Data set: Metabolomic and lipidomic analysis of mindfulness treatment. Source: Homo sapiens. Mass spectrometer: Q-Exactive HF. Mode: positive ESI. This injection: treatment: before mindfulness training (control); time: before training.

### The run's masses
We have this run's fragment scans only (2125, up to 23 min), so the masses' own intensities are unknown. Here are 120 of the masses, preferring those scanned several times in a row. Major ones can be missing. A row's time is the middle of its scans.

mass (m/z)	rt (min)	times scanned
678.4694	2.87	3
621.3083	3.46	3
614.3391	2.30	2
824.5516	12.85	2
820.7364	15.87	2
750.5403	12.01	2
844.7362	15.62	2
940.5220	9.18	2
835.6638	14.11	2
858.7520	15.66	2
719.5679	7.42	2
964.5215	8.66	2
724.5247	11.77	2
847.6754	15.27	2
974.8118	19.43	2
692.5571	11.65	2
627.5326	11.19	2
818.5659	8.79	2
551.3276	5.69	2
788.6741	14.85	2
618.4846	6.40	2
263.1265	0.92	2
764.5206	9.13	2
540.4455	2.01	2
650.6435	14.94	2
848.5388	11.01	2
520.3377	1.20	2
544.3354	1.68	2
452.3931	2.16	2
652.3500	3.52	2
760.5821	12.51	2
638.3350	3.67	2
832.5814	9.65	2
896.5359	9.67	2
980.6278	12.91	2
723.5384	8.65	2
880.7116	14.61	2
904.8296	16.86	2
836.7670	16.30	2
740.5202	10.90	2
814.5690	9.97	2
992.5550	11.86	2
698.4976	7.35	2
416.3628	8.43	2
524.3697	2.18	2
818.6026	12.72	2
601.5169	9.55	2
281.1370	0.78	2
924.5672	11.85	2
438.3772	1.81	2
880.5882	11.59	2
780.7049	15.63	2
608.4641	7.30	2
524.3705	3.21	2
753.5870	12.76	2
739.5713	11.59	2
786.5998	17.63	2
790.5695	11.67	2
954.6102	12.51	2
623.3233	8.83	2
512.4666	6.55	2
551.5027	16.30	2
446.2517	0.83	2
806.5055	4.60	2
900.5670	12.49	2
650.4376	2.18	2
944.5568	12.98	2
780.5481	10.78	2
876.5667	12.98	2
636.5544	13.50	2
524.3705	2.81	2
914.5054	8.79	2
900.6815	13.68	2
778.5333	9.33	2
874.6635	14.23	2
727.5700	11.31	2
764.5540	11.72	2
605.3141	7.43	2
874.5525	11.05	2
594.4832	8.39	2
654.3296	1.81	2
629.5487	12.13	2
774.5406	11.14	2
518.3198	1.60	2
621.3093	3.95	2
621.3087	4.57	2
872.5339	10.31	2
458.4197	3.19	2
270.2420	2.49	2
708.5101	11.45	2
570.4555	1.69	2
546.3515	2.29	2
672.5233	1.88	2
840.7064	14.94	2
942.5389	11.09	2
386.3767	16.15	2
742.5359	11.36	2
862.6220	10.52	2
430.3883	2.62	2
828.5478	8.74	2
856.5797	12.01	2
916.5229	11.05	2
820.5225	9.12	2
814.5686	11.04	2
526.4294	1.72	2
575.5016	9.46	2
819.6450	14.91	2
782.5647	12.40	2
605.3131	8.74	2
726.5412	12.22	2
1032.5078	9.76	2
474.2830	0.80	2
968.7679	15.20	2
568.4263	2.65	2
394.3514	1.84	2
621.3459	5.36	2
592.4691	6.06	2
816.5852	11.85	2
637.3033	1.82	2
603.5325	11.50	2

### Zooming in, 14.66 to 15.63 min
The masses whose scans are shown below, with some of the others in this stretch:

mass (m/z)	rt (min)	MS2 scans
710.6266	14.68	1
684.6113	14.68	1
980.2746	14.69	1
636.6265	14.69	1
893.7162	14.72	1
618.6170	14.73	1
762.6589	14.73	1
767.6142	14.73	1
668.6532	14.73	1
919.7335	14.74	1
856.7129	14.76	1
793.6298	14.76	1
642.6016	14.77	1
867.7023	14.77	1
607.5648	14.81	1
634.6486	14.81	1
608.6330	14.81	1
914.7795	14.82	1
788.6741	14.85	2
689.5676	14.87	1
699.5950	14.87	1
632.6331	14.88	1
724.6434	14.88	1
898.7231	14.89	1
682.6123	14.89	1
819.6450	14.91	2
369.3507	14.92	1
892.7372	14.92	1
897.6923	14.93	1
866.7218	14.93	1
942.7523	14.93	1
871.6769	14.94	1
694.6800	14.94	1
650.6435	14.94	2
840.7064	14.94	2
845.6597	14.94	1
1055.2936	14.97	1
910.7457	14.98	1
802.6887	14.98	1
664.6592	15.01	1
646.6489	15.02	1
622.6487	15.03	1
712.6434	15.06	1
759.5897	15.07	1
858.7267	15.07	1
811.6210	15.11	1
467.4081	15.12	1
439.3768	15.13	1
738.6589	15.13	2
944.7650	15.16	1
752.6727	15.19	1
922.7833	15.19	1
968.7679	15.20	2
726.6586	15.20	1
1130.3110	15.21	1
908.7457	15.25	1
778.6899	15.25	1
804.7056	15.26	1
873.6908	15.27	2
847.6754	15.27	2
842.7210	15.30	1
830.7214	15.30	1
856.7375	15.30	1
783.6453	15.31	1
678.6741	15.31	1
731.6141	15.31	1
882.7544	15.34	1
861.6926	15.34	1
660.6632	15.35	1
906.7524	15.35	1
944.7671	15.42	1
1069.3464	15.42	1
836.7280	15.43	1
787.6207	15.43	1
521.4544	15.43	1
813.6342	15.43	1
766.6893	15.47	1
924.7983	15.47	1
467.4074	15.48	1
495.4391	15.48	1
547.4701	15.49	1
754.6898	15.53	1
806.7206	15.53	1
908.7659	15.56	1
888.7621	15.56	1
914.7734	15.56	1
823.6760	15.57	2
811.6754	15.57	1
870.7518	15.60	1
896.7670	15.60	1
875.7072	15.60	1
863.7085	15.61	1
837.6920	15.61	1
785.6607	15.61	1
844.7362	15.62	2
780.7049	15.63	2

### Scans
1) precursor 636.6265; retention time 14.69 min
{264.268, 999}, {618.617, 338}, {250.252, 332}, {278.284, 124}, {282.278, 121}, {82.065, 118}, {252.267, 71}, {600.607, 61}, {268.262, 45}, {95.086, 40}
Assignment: Cer 41:1;O2, C41H81NO3, [M+H]+; ceramide by its class-specific fragments. Sum composition; the individual chains are not resolved.
Annotated peaks:
  600.607 C41H78NO+ loss of 2 H2O
  282.278 C18H36NO+
  278.284 C19H36N+
  95.086 C7H11+
  82.065 C5H8N+

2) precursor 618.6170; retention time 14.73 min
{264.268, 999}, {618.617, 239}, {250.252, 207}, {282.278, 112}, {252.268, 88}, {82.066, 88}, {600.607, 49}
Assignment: Appears at about the same time as scan 1, and together they fit one molecule, C41H81NO3, as [M+H]+ there and [M+H-H2O]+ here. So this ion is probably C41H80NO2+.

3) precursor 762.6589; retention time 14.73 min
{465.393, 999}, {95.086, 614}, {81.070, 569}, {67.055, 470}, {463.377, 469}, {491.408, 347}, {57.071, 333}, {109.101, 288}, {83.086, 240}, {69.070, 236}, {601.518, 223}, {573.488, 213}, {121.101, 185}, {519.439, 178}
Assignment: [M+NH4]+ of TG 44:3, C47H84O6 (rule-based lipid annotation).
Annotated peaks:
  601.518 C39H69O4+
  573.488 C37H65O4+
  465.393 C29H53O4+
  121.101 C9H13+
  109.101 C8H13+
  95.086 C7H11+
  83.086 C6H11+
  81.070 C6H9+
  69.070 C5H9+
  67.055 C5H7+
  57.071 C4H9+

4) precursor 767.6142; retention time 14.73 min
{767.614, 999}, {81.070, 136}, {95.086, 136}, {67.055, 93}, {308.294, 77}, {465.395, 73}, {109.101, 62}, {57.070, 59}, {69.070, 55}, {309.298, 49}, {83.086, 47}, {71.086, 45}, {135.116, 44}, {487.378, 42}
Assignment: Appears at about the same time as scan 3, and together they fit one molecule, C47H84O6, as [M+NH4]+ there and [M+Na]+ here. So this ion is probably C47H84NaO6+.
Annotated peaks:
  767.614 C47H84NaO6+ precursor
  465.395 C29H53O4+
  135.116 C10H15+
  109.101 C8H13+
  95.086 C7H11+
  83.086 C6H11+
  81.070 C6H9+
  71.086 C5H11+
  69.070 C5H9+
  67.055 C5H7+
  57.070 C4H9+

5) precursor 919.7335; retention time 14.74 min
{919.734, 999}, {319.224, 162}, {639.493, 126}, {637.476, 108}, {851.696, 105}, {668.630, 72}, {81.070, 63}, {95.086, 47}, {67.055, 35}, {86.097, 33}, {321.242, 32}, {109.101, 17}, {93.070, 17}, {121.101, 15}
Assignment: By mass alone: 121.101 C9H13+, 109.101 C8H13+, 95.086 C7H11+, 93.070 C7H9+, 86.097 C5H12N+, 81.070 C6H9+, 67.055 C5H7+.

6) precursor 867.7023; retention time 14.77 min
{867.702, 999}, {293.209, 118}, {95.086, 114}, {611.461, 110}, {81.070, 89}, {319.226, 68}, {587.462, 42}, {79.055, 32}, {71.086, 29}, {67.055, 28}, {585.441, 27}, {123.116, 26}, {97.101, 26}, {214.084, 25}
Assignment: Best ion formula, uncertain: C53H96NaO7+.
Annotated peaks:
  867.702 C53H96NaO7+ precursor
  319.226 C20H31O3+
  293.209 C16H30NaO3+
  214.084 C10H14O5+•
  123.116 C9H15+
  97.101 C7H13+
  95.086 C7H11+
  81.070 C6H9+
  79.055 C6H7+
  71.086 C5H11+
  67.055 C5H7+

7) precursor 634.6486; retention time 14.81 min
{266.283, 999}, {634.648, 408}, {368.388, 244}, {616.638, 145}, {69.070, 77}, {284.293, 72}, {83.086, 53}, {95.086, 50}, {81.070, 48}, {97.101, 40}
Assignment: Ion formula C42H84NO2+; adduct and structure open.

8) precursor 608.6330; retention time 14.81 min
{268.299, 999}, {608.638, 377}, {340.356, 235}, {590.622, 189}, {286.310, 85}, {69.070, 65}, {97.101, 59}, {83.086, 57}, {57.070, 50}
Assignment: Ion formula C40H82NO2+; adduct and structure open.

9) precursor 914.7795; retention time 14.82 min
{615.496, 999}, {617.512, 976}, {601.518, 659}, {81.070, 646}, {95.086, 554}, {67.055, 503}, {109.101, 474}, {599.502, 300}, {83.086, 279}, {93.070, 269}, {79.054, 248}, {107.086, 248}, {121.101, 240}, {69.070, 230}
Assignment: Ion formula C57H104NO7+; adduct and structure open. (p = 0.98).
Annotated peaks:
  601.518 C39H69O4+
  599.502 C39H67O4+
  121.101 C9H13+
  109.101 C8H13+
  107.086 C8H11+
  95.086 C7H11+
  93.070 C7H9+
  83.086 C6H11+
  81.070 C6H9+
  79.054 C6H7+
  69.070 C5H9+
  67.055 C5H7+

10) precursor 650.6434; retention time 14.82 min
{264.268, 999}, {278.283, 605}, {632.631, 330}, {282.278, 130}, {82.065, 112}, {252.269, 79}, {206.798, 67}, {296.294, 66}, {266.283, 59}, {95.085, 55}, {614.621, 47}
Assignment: ceramide; Cer 42:1;O2; C42H83NO3; [M+H]+.
Annotated peaks:
  296.294 C19H38NO+
  252.269 C17H34N+
  95.085 C7H11+
  82.065 C5H8N+

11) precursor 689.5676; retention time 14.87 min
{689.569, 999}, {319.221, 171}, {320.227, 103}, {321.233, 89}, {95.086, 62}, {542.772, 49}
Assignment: Best ion formula, uncertain: C41H78NaO6+. This ion alone may not settle the call.

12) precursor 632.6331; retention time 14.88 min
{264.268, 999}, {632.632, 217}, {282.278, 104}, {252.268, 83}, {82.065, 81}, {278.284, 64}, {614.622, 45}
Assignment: Comes out with scan 10, and the two masses fit one molecule, C42H83NO3, as [M+H]+ there and [M+H-H2O]+ here. That would make the ion C42H82NO2+.

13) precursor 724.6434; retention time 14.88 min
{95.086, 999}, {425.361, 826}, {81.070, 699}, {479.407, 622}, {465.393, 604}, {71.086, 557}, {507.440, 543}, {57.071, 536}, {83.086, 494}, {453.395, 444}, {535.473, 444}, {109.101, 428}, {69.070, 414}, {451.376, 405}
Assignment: Lipid: TG 41:1 (C44H82O6, [M+NH4]+).
Annotated peaks:
  535.473 C34H63O4+
  507.440 C32H59O4+
  465.393 C29H53O4+
  453.395 C28H53O4+
  109.101 C8H13+
  95.086 C7H11+
  83.086 C6H11+
  81.070 C6H9+
  71.086 C5H11+
  69.070 C5H9+
  57.071 C4H9+

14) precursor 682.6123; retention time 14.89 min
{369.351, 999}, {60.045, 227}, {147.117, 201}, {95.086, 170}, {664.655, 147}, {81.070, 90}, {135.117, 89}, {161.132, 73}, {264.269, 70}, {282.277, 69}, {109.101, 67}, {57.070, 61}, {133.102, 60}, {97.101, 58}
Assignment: Ion formula C45H80NO3+; adduct and structure open. A better scan would help confirm this. (p = 0.91).
Annotated peaks:
  369.351 C27H45+
  264.269 C18H34N+
  161.132 C12H17+
  147.117 C11H15+
  135.117 C10H15+
  133.102 C10H13+
  109.101 C8H13+
  97.101 C7H13+
  95.086 C7H11+
  81.070 C6H9+
  57.070 C4H9+

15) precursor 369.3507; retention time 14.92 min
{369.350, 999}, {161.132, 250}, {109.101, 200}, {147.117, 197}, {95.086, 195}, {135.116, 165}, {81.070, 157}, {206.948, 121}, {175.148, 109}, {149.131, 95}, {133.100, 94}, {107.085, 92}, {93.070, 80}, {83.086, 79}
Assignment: Ion formula C27H45+; adduct and structure open. (p = 1.00).
Annotated peaks:
  369.350 C27H45+ precursor
  175.148 C13H19+
  147.117 C11H15+
  135.116 C10H15+
  133.100 C10H13+
  109.101 C8H13+
  107.085 C8H11+
  95.086 C7H11+
  93.070 C7H9+
  83.086 C6H11+
  81.070 C6H9+
Structure candidates, most likely first:
  Cholestan-3-One, CC(C)CCCC(C)C1CCC2C3CCC4CC(=O)CCC4(C)C3CCC12C as [M+H-H2O]+, p=0.18
  5-beta-cholestan-3-beta,6-beta-diol, CC(C)CCCC(C)C1CCC2C3CC(O)C4CC(O)CCC4(C)C3CCC12C as [M+H-2H2O]+, p=0.07
  5beta-cholestane-3alpha,7alpha-diol, CC(C)CCCC(C)C1CCC2C3C(O)CC4CC(O)CCC4(C)C3CCC12C as [M+H-2H2O]+, p=0.06
  5alpha-Hydroxycholesterol, CC(C)CCCC(C)C1CCC2C3CCC4(O)CC(O)CCC4(C)C3CCC12C as [M+H-2H2O]+, p=0.06
  CC(C)CCCC(C)C1CCC2C3CCC4CC(O)CC(O)C4(C)C3CCC12C as [M+H-2H2O]+, p=0.05
  not listed, p=0.58

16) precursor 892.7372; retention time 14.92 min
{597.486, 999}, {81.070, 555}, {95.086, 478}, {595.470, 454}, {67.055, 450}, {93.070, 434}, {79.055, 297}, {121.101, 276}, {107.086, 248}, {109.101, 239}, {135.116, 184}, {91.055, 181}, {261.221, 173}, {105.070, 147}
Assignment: Level 3: TG 54:8 | C57H94O6 | [M+NH4]+. Only the total of carbons and double bonds is known.
Annotated peaks:
  597.486 C39H65O4+
  261.221 C18H29O+
  135.116 C10H15+
  121.101 C9H13+
  109.101 C8H13+
  107.086 C8H11+
  105.070 C8H9+
  95.086 C7H11+
  93.070 C7H9+
  91.055 C7H7+
  81.070 C6H9+
  79.055 C6H7+
  67.055 C5H7+

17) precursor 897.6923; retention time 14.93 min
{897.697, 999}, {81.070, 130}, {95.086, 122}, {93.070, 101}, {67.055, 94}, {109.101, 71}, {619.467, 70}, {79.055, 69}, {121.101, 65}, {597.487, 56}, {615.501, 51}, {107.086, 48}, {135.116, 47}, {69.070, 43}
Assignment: Appears at about the same time as scan 16, and together they fit one molecule, C57H94O6, as [M+NH4]+ there and [M+Na]+ here. That would make the ion C57H94NaO6+.
Annotated peaks:
  897.697 C57H94NaO6+ precursor
  615.501 C39H67O5+
  135.116 C10H15+
  121.101 C9H13+
  109.101 C8H13+
  107.086 C8H11+
  95.086 C7H11+
  93.070 C7H9+
  81.070 C6H9+
  79.055 C6H7+
  69.070 C5H9+
  67.055 C5H7+

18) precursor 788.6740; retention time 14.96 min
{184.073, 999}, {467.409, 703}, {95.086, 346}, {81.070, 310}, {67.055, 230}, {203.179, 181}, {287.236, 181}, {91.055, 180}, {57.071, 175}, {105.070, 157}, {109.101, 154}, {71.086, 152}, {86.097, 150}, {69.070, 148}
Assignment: By mass alone: 109.101 C8H13+, 105.070 C8H9+, 95.086 C7H11+, 91.055 C7H7+, 86.097 C5H12N+, 81.070 C6H9+, 71.086 C5H11+, 69.070 C5H9+, 67.055 C5H7+, 57.071 C4H9+. Commonly read as 91.055 (benzyl or tropylium), though other structures fit.

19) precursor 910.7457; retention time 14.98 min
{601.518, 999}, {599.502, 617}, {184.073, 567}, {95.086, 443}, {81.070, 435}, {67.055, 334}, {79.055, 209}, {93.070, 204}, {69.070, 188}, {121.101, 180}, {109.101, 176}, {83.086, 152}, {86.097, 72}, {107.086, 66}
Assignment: By mass alone: 121.101 C9H13+, 109.101 C8H13+, 107.086 C8H11+, 95.086 C7H11+, 93.070 C7H9+, 86.097 C5H12N+, 83.086 C6H11+, 81.070 C6H9+, 79.055 C6H7+, 69.070 C5H9+, 67.055 C5H7+.

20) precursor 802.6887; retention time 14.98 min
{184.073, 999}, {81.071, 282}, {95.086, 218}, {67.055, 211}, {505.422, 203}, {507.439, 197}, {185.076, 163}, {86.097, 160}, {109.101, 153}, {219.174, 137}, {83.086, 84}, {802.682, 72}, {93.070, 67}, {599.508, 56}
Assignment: By mass alone: 109.101 C8H13+, 95.086 C7H11+, 93.070 C7H9+, 86.097 C5H12N+, 83.086 C6H11+, 81.071 C6H9+, 67.055 C5H7+.

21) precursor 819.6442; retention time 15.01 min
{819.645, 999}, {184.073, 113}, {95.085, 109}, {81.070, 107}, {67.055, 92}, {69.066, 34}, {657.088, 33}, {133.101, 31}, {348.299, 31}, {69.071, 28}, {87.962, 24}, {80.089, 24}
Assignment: By mass alone: 133.101 C10H13+, 95.085 C7H11+, 81.070 C6H9+, 69.071 C5H9+.

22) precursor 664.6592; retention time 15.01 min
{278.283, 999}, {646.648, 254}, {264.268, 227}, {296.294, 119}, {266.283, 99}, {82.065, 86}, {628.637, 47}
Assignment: Ion formula C43H86NO3+; adduct and structure open.

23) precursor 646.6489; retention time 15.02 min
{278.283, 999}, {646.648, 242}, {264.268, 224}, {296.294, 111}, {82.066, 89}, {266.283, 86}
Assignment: Ion formula C43H84NO2+; adduct and structure open.

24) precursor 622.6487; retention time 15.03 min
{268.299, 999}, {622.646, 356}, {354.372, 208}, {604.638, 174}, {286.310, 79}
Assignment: Likely formula C41H83NO2 ([M+H]+, ion C41H84NO2+).

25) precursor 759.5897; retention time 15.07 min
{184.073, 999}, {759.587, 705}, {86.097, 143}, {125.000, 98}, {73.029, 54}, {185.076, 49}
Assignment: By mass alone: 86.097 C5H12N+, 73.029 C3H5O2+.

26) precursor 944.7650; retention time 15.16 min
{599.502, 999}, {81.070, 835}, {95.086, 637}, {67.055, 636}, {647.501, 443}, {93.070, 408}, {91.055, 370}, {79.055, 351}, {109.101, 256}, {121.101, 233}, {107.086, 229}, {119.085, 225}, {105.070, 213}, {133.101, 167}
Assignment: Best ion formula, uncertain: C59H103NNaO6+. This ion alone may not settle the call. (p = 0.88).
Annotated peaks:
  647.501 C41H68NaO4+
  599.502 C37H68NaO4+
  133.101 C10H13+
  121.101 C9H13+
  119.085 C9H11+
  109.101 C8H13+
  107.086 C8H11+
  105.070 C8H9+
  95.086 C7H11+
  93.070 C7H9+
  91.055 C7H7+
  81.070 C6H9+
  79.055 C6H7+
  67.055 C5H7+

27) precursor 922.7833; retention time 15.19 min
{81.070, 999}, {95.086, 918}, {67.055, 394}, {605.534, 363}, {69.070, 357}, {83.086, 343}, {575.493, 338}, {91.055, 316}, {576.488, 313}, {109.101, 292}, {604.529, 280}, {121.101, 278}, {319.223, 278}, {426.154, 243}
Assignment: Best ion formula, uncertain: C59H104NO6+. (p = 0.90).
Annotated peaks:
  604.529 C38H70NO4+
  575.493 C36H65NO4+•
  121.101 C9H13+
  109.101 C8H13+
  95.086 C7H11+
  91.055 C7H7+
  83.086 C6H11+
  81.070 C6H9+
  69.070 C5H9+
  67.055 C5H7+

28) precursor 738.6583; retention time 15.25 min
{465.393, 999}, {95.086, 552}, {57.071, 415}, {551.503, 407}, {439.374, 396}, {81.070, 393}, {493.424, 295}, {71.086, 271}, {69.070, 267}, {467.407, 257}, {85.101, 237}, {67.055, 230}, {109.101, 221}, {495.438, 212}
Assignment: Level 3: TG 42:1 | C45H84O6 | [M+NH4]+.
Annotated peaks:
  551.503 C35H67O4+
  493.424 C31H57O4+
  465.393 C29H53O4+
  109.101 C8H13+
  95.086 C7H11+
  85.101 C6H13+
  81.070 C6H9+
  71.086 C5H11+
  69.070 C5H9+
  67.055 C5H7+
  57.071 C4H9+

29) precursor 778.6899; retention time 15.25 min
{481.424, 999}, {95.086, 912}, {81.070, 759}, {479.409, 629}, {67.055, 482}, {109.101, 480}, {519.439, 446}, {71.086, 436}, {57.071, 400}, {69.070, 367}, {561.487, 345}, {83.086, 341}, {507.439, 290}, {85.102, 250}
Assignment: triacylglycerol; TG 45:2; C48H88O6; [M+NH4]+. Only the total of carbons and double bonds is known.
Annotated peaks:
  561.487 C36H65O4+
  481.424 C30H57O4+
  479.409 C30H55O4+
  109.101 C8H13+
  95.086 C7H11+
  85.102 C6H13+
  83.086 C6H11+
  81.070 C6H9+
  71.086 C5H11+
  69.070 C5H9+
  67.055 C5H7+
  57.071 C4H9+

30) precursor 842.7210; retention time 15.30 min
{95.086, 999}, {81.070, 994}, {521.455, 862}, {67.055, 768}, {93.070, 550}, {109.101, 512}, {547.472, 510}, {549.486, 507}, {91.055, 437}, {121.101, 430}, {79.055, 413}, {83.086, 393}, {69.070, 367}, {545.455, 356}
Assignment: Lipid: TG 50:5 (C53H92O6, [M+NH4]+). Only the total of carbons and double bonds is known.
Annotated peaks:
  547.472 C35H63O4+
  545.455 C35H61O4+
  521.455 C33H61O4+
  121.101 C9H13+
  109.101 C8H13+
  95.086 C7H11+
  93.070 C7H9+
  91.055 C7H7+
  83.086 C6H11+
  81.070 C6H9+
  79.055 C6H7+
  69.070 C5H9+
  67.055 C5H7+

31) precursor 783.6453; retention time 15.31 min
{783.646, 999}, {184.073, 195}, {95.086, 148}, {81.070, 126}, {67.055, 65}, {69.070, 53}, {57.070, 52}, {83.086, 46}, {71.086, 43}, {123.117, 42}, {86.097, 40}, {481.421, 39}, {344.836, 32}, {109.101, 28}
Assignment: Elutes with scan 29, and together they fit one molecule, C48H88O6, as [M+NH4]+ there and [M+Na]+ here. Without that clue: By mass alone: 123.117 C9H15+, 95.086 C7H11+, 86.097 C5H12N+, 83.086 C6H11+, 81.070 C6H9+, 71.086 C5H11+, 69.070 C5H9+, 67.055 C5H7+, 57.070 C4H9+.

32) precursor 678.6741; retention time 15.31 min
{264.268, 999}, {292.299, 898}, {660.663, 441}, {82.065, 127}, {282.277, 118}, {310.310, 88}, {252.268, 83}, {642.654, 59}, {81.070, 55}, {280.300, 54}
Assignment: Ion formula C44H88NO3+; adduct and structure open.

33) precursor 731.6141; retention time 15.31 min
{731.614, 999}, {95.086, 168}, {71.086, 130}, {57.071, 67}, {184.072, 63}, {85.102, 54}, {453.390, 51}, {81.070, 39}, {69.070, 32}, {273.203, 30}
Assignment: By mass alone: 95.086 C7H11+, 85.102 C6H13+, 81.070 C6H9+, 71.086 C5H11+, 69.070 C5H9+.

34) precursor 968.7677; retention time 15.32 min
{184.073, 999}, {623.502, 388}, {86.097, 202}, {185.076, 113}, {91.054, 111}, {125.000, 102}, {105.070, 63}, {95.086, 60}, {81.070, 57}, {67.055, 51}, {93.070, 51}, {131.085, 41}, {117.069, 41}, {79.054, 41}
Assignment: By mass alone: 105.070 C8H9+, 95.086 C7H11+, 93.070 C7H9+, 91.054 C7H7+, 86.097 C5H12N+, 81.070 C6H9+, 67.055 C5H7+.

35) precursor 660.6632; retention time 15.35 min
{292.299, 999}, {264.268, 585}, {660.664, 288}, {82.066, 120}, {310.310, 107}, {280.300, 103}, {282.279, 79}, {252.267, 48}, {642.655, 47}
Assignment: Ion formula C44H86NO2+; adduct and structure open.

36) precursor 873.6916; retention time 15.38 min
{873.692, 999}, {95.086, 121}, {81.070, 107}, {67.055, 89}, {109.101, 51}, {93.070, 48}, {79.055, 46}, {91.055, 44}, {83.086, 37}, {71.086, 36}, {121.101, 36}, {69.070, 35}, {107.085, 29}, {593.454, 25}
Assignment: Best ion formula, uncertain: C55H94NaO6+.
Annotated peaks:
  873.692 C55H94NaO6+ precursor
  593.454 C37H62NaO4+
  121.101 C9H13+
  109.101 C8H13+
  107.085 C8H11+
  95.086 C7H11+
  93.070 C7H9+
  91.055 C7H7+
  83.086 C6H11+
  81.070 C6H9+
  79.055 C6H7+
  71.086 C5H11+
  69.070 C5H9+
  67.055 C5H7+

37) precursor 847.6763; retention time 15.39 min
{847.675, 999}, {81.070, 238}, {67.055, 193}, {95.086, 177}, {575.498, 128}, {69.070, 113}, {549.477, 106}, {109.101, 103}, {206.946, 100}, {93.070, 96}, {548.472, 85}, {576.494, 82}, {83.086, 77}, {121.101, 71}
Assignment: Elutes with scan 30, and together they fit one molecule, C53H92O6, as [M+NH4]+ there and [M+Na]+ here. From this scan alone: By mass alone: 121.101 C9H13+, 109.101 C8H13+, 95.086 C7H11+, 93.070 C7H9+, 83.086 C6H11+, 81.070 C6H9+, 69.070 C5H9+, 67.055 C5H7+.

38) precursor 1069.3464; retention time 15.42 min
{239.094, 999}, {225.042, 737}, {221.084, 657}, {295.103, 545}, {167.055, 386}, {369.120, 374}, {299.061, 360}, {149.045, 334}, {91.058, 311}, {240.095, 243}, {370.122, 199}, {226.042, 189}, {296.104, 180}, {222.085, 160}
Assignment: Likely siloxane background ion. (p = 0.95)

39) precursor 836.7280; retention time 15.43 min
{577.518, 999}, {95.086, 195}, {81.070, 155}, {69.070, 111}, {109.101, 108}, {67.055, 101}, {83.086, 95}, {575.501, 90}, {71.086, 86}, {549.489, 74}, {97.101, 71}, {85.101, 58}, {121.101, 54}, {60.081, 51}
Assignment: By mass alone: 121.101 C9H13+, 109.101 C8H13+, 97.101 C7H13+, 95.086 C7H11+, 85.101 C6H13+, 83.086 C6H11+, 81.070 C6H9+, 71.086 C5H11+, 69.070 C5H9+, 67.055 C5H7+, 60.081 C3H10N+.

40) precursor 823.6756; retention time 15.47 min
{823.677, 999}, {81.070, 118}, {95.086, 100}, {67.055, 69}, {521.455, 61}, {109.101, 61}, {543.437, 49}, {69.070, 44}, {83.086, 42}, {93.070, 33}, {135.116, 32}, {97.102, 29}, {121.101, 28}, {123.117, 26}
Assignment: Best ion formula, uncertain: C51H92NaO6+.
Annotated peaks:
  823.677 C51H92NaO6+ precursor
  543.437 C33H60NaO4+
  135.116 C10H15+
  123.117 C9H15+
  121.101 C9H13+
  109.101 C8H13+
  97.102 C7H13+
  95.086 C7H11+
  93.070 C7H9+
  83.086 C6H11+
  81.070 C6H9+
  69.070 C5H9+
  67.055 C5H7+

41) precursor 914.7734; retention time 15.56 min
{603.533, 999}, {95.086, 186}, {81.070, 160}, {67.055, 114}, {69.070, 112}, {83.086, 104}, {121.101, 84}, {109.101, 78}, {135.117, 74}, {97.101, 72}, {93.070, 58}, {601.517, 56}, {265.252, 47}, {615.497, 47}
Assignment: Best ion formula, uncertain: C57H104NO7+.
Annotated peaks:
  615.497 C39H67O5+
  603.533 C39H71O4+
  135.117 C10H15+
  121.101 C9H13+
  109.101 C8H13+
  97.101 C7H13+
  95.086 C7H11+
  93.070 C7H9+
  83.086 C6H11+
  81.070 C6H9+
  69.070 C5H9+
  67.055 C5H7+

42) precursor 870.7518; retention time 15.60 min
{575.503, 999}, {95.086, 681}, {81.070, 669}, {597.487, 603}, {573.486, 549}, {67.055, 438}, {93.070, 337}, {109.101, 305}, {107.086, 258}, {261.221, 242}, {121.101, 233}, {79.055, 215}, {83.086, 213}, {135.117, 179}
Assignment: triacylglycerol; TG 52:5; C55H96O6; [M+NH4]+.
Annotated peaks:
  597.487 C39H65O4+
  575.503 C37H67O4+
  573.486 C37H65O4+
  261.221 C18H29O+
  135.117 C10H15+
  121.101 C9H13+
  109.101 C8H13+
  107.086 C8H11+
  95.086 C7H11+
  93.070 C7H9+
  83.086 C6H11+
  81.070 C6H9+
  79.055 C6H7+
  67.055 C5H7+

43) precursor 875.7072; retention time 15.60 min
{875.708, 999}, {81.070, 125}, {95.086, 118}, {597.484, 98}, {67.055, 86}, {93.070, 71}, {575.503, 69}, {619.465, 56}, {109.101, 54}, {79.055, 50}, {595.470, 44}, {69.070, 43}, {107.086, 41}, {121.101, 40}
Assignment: Comes out with scan 42, and together they fit one molecule, C55H96O6, as [M+NH4]+ there and [M+Na]+ here. The ion is then C55H96NaO6+.
Annotated peaks:
  875.708 C55H96NaO6+ precursor
  595.470 C37H64NaO4+
  121.101 C9H13+
  109.101 C8H13+
  107.086 C8H11+
  95.086 C7H11+
  93.070 C7H9+
  81.070 C6H9+
  79.055 C6H7+
  69.070 C5H9+
  67.055 C5H7+

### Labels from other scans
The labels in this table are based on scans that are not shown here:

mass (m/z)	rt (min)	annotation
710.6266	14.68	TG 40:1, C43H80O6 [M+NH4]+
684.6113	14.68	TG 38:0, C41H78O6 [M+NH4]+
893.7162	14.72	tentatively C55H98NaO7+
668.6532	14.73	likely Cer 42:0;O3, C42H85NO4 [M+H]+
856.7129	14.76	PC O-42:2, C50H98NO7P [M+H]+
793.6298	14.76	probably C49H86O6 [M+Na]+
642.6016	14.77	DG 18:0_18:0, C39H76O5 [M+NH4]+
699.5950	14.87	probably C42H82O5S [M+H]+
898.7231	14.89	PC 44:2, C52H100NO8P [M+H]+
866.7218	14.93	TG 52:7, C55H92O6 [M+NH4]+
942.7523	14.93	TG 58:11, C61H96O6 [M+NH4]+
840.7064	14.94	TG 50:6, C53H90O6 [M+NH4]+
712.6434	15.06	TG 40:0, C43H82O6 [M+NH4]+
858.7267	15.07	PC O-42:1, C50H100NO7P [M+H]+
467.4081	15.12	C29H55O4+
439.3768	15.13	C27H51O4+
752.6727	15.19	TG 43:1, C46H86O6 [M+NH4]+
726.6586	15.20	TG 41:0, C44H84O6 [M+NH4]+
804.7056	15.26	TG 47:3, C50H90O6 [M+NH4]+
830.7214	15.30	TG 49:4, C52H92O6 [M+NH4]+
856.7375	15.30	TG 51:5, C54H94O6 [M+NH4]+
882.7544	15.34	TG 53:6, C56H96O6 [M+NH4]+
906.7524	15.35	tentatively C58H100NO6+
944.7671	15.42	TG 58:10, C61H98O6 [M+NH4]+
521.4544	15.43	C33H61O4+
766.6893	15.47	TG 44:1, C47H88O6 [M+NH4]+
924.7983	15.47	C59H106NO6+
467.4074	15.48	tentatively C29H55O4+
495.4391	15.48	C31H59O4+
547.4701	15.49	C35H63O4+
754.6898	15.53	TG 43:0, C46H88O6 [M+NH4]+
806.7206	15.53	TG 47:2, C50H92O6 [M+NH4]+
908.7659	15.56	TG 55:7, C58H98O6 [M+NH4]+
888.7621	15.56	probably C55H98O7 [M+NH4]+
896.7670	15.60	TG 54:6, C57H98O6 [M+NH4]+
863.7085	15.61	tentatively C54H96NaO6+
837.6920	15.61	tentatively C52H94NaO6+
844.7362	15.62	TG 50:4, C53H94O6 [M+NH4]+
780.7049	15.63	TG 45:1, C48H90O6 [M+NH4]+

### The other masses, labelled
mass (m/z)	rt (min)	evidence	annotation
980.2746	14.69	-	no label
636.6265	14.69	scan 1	Cer 41:1;O2, C41H81NO3 [M+H]+
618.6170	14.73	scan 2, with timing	probably [M+H-H2O]+ of the molecule that gives 636.6265 (Cer 41:1;O2)
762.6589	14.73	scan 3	TG 44:3, C47H84O6 [M+NH4]+
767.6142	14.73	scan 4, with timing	probably [M+Na]+ of the molecule that gives 762.6589 (TG 44:3)
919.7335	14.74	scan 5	no label
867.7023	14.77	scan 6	tentatively C53H96NaO7+
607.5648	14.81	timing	probably [M+H-H2O]+ of the molecule that gives 642.6016 (DG 18:0_18:0)
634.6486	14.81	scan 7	probably C42H84NO2+
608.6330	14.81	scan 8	probably C40H82NO2+
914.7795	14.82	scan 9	C57H104NO7+
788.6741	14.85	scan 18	no label
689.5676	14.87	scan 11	tentatively C41H78NaO6+
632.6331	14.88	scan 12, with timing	probably [M+H-H2O]+ of the molecule that gives 650.6435 (Cer 42:1;O2)
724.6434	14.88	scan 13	TG 41:1, C44H82O6 [M+NH4]+
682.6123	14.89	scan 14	probably C45H80NO3+
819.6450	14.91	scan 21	no label
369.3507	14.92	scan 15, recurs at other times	C27H45+ (perhaps background, or a peak's tail)
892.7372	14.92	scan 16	TG 54:8, C57H94O6 [M+NH4]+
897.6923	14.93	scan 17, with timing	probably [M+Na]+ of the molecule that gives 892.7372 (TG 54:8)
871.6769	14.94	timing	probably [M+Na]+ of the molecule that gives 866.7218 (TG 52:7)
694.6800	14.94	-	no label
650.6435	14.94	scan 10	Cer 42:1;O2, C42H83NO3 [M+H]+
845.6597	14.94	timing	probably [M+Na]+ of the molecule that gives 840.7064 (TG 50:6)
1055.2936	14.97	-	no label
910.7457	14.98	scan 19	no label
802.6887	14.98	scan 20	no label
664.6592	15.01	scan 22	probably C43H86NO3+
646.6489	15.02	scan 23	probably C43H84NO2+
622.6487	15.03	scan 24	probably C41H83NO2 [M+H]+
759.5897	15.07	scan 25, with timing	probably [M+K]+ of the molecule that gives 738.6589 (TG 42:1)
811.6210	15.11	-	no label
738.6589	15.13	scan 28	TG 42:1, C45H84O6 [M+NH4]+
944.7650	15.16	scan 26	tentatively C59H103NNaO6+
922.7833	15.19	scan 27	tentatively C59H104NO6+
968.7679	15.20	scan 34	no label
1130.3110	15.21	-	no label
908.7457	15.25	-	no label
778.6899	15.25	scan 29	TG 45:2, C48H88O6 [M+NH4]+
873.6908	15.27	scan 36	tentatively C55H94NaO6+
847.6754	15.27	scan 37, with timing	probably [M+Na]+ of the molecule that gives 842.7210 (TG 50:5)
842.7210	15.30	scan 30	TG 50:5, C53H92O6 [M+NH4]+
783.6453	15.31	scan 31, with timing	probably [M+Na]+ of the molecule that gives 778.6899 (TG 45:2)
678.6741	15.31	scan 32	probably C44H88NO3+
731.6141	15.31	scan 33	no label
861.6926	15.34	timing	probably [M+Na]+ of the molecule that gives 856.7375 (TG 51:5)
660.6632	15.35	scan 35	probably C44H86NO2+
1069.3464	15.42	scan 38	probably a siloxane background ion
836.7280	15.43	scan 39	no label
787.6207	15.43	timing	probably [M+K]+ of the molecule that gives 766.6893 (TG 44:1)
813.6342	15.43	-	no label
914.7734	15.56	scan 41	tentatively C57H104NO7+
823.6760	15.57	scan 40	tentatively C51H92NaO6+
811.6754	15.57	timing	probably [M+Na]+ of the molecule that gives 806.7206 (TG 47:2)
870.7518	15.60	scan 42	TG 52:5, C55H96O6 [M+NH4]+
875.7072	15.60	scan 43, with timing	probably [M+Na]+ of the molecule that gives 870.7518 (TG 52:5)
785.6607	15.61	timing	probably [M+Na]+ of the molecule that gives 780.7049 (TG 45:1)

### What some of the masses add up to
- At 14.69 min, 2 masses probably come from one molecule, Cer 41:1;O2 (C41H81NO3): 636.6265 [M+H]+ and 618.6170 [M+H-H2O]+.
- At 14.73 min, 2 masses probably come from one molecule, TG 44:3 (C47H84O6): 762.6589 [M+NH4]+ and 767.6142 [M+Na]+.
- At 14.77 min, 2 masses probably come from one molecule, DG 18:0_18:0 (C39H76O5): 642.6016 [M+NH4]+ and 607.5648 [M+H-H2O]+.
- At 14.92 min, 2 masses probably come from one molecule, TG 54:8 (C57H94O6): 892.7372 [M+NH4]+ and 897.6923 [M+Na]+.
- At 14.93 min, 2 masses probably come from one molecule, TG 52:7 (C55H92O6): 866.7218 [M+NH4]+ and 871.6769 [M+Na]+.
- At 14.94 min, 2 masses probably come from one molecule, Cer 42:1;O2 (C42H83NO3): 650.6435 [M+H]+ and 632.6331 [M+H-H2O]+.
- At 14.94 min, 2 masses probably come from one molecule, TG 50:6 (C53H90O6): 840.7064 [M+NH4]+ and 845.6597 [M+Na]+.
- At 15.13 min, 2 masses probably come from one molecule, TG 42:1 (C45H84O6): 738.6589 [M+NH4]+ and 759.5897 [M+K]+.
- At 15.25 min, 2 masses probably come from one molecule, TG 45:2 (C48H88O6): 778.6899 [M+NH4]+ and 783.6453 [M+Na]+.
- At 15.30 min, 2 masses probably come from one molecule, TG 50:5 (C53H92O6): 842.7210 [M+NH4]+ and 847.6754 [M+Na]+.
- At 15.30 min, 2 masses probably come from one molecule, TG 51:5 (C54H94O6): 856.7375 [M+NH4]+ and 861.6926 [M+Na]+.
- At 15.47 min, 2 masses probably come from one molecule, TG 44:1 (C47H88O6): 766.6893 [M+NH4]+ and 787.6207 [M+K]+.
- At 15.53 min, 2 masses probably come from one molecule, TG 47:2 (C50H92O6): 806.7206 [M+NH4]+ and 811.6754 [M+Na]+.
- At 15.60 min, 2 masses probably come from one molecule, TG 52:5 (C55H96O6): 870.7518 [M+NH4]+ and 875.7072 [M+Na]+.
- At 15.63 min, 2 masses probably come from one molecule, TG 45:1 (C48H90O6): 780.7049 [M+NH4]+ and 785.6607 [M+Na]+.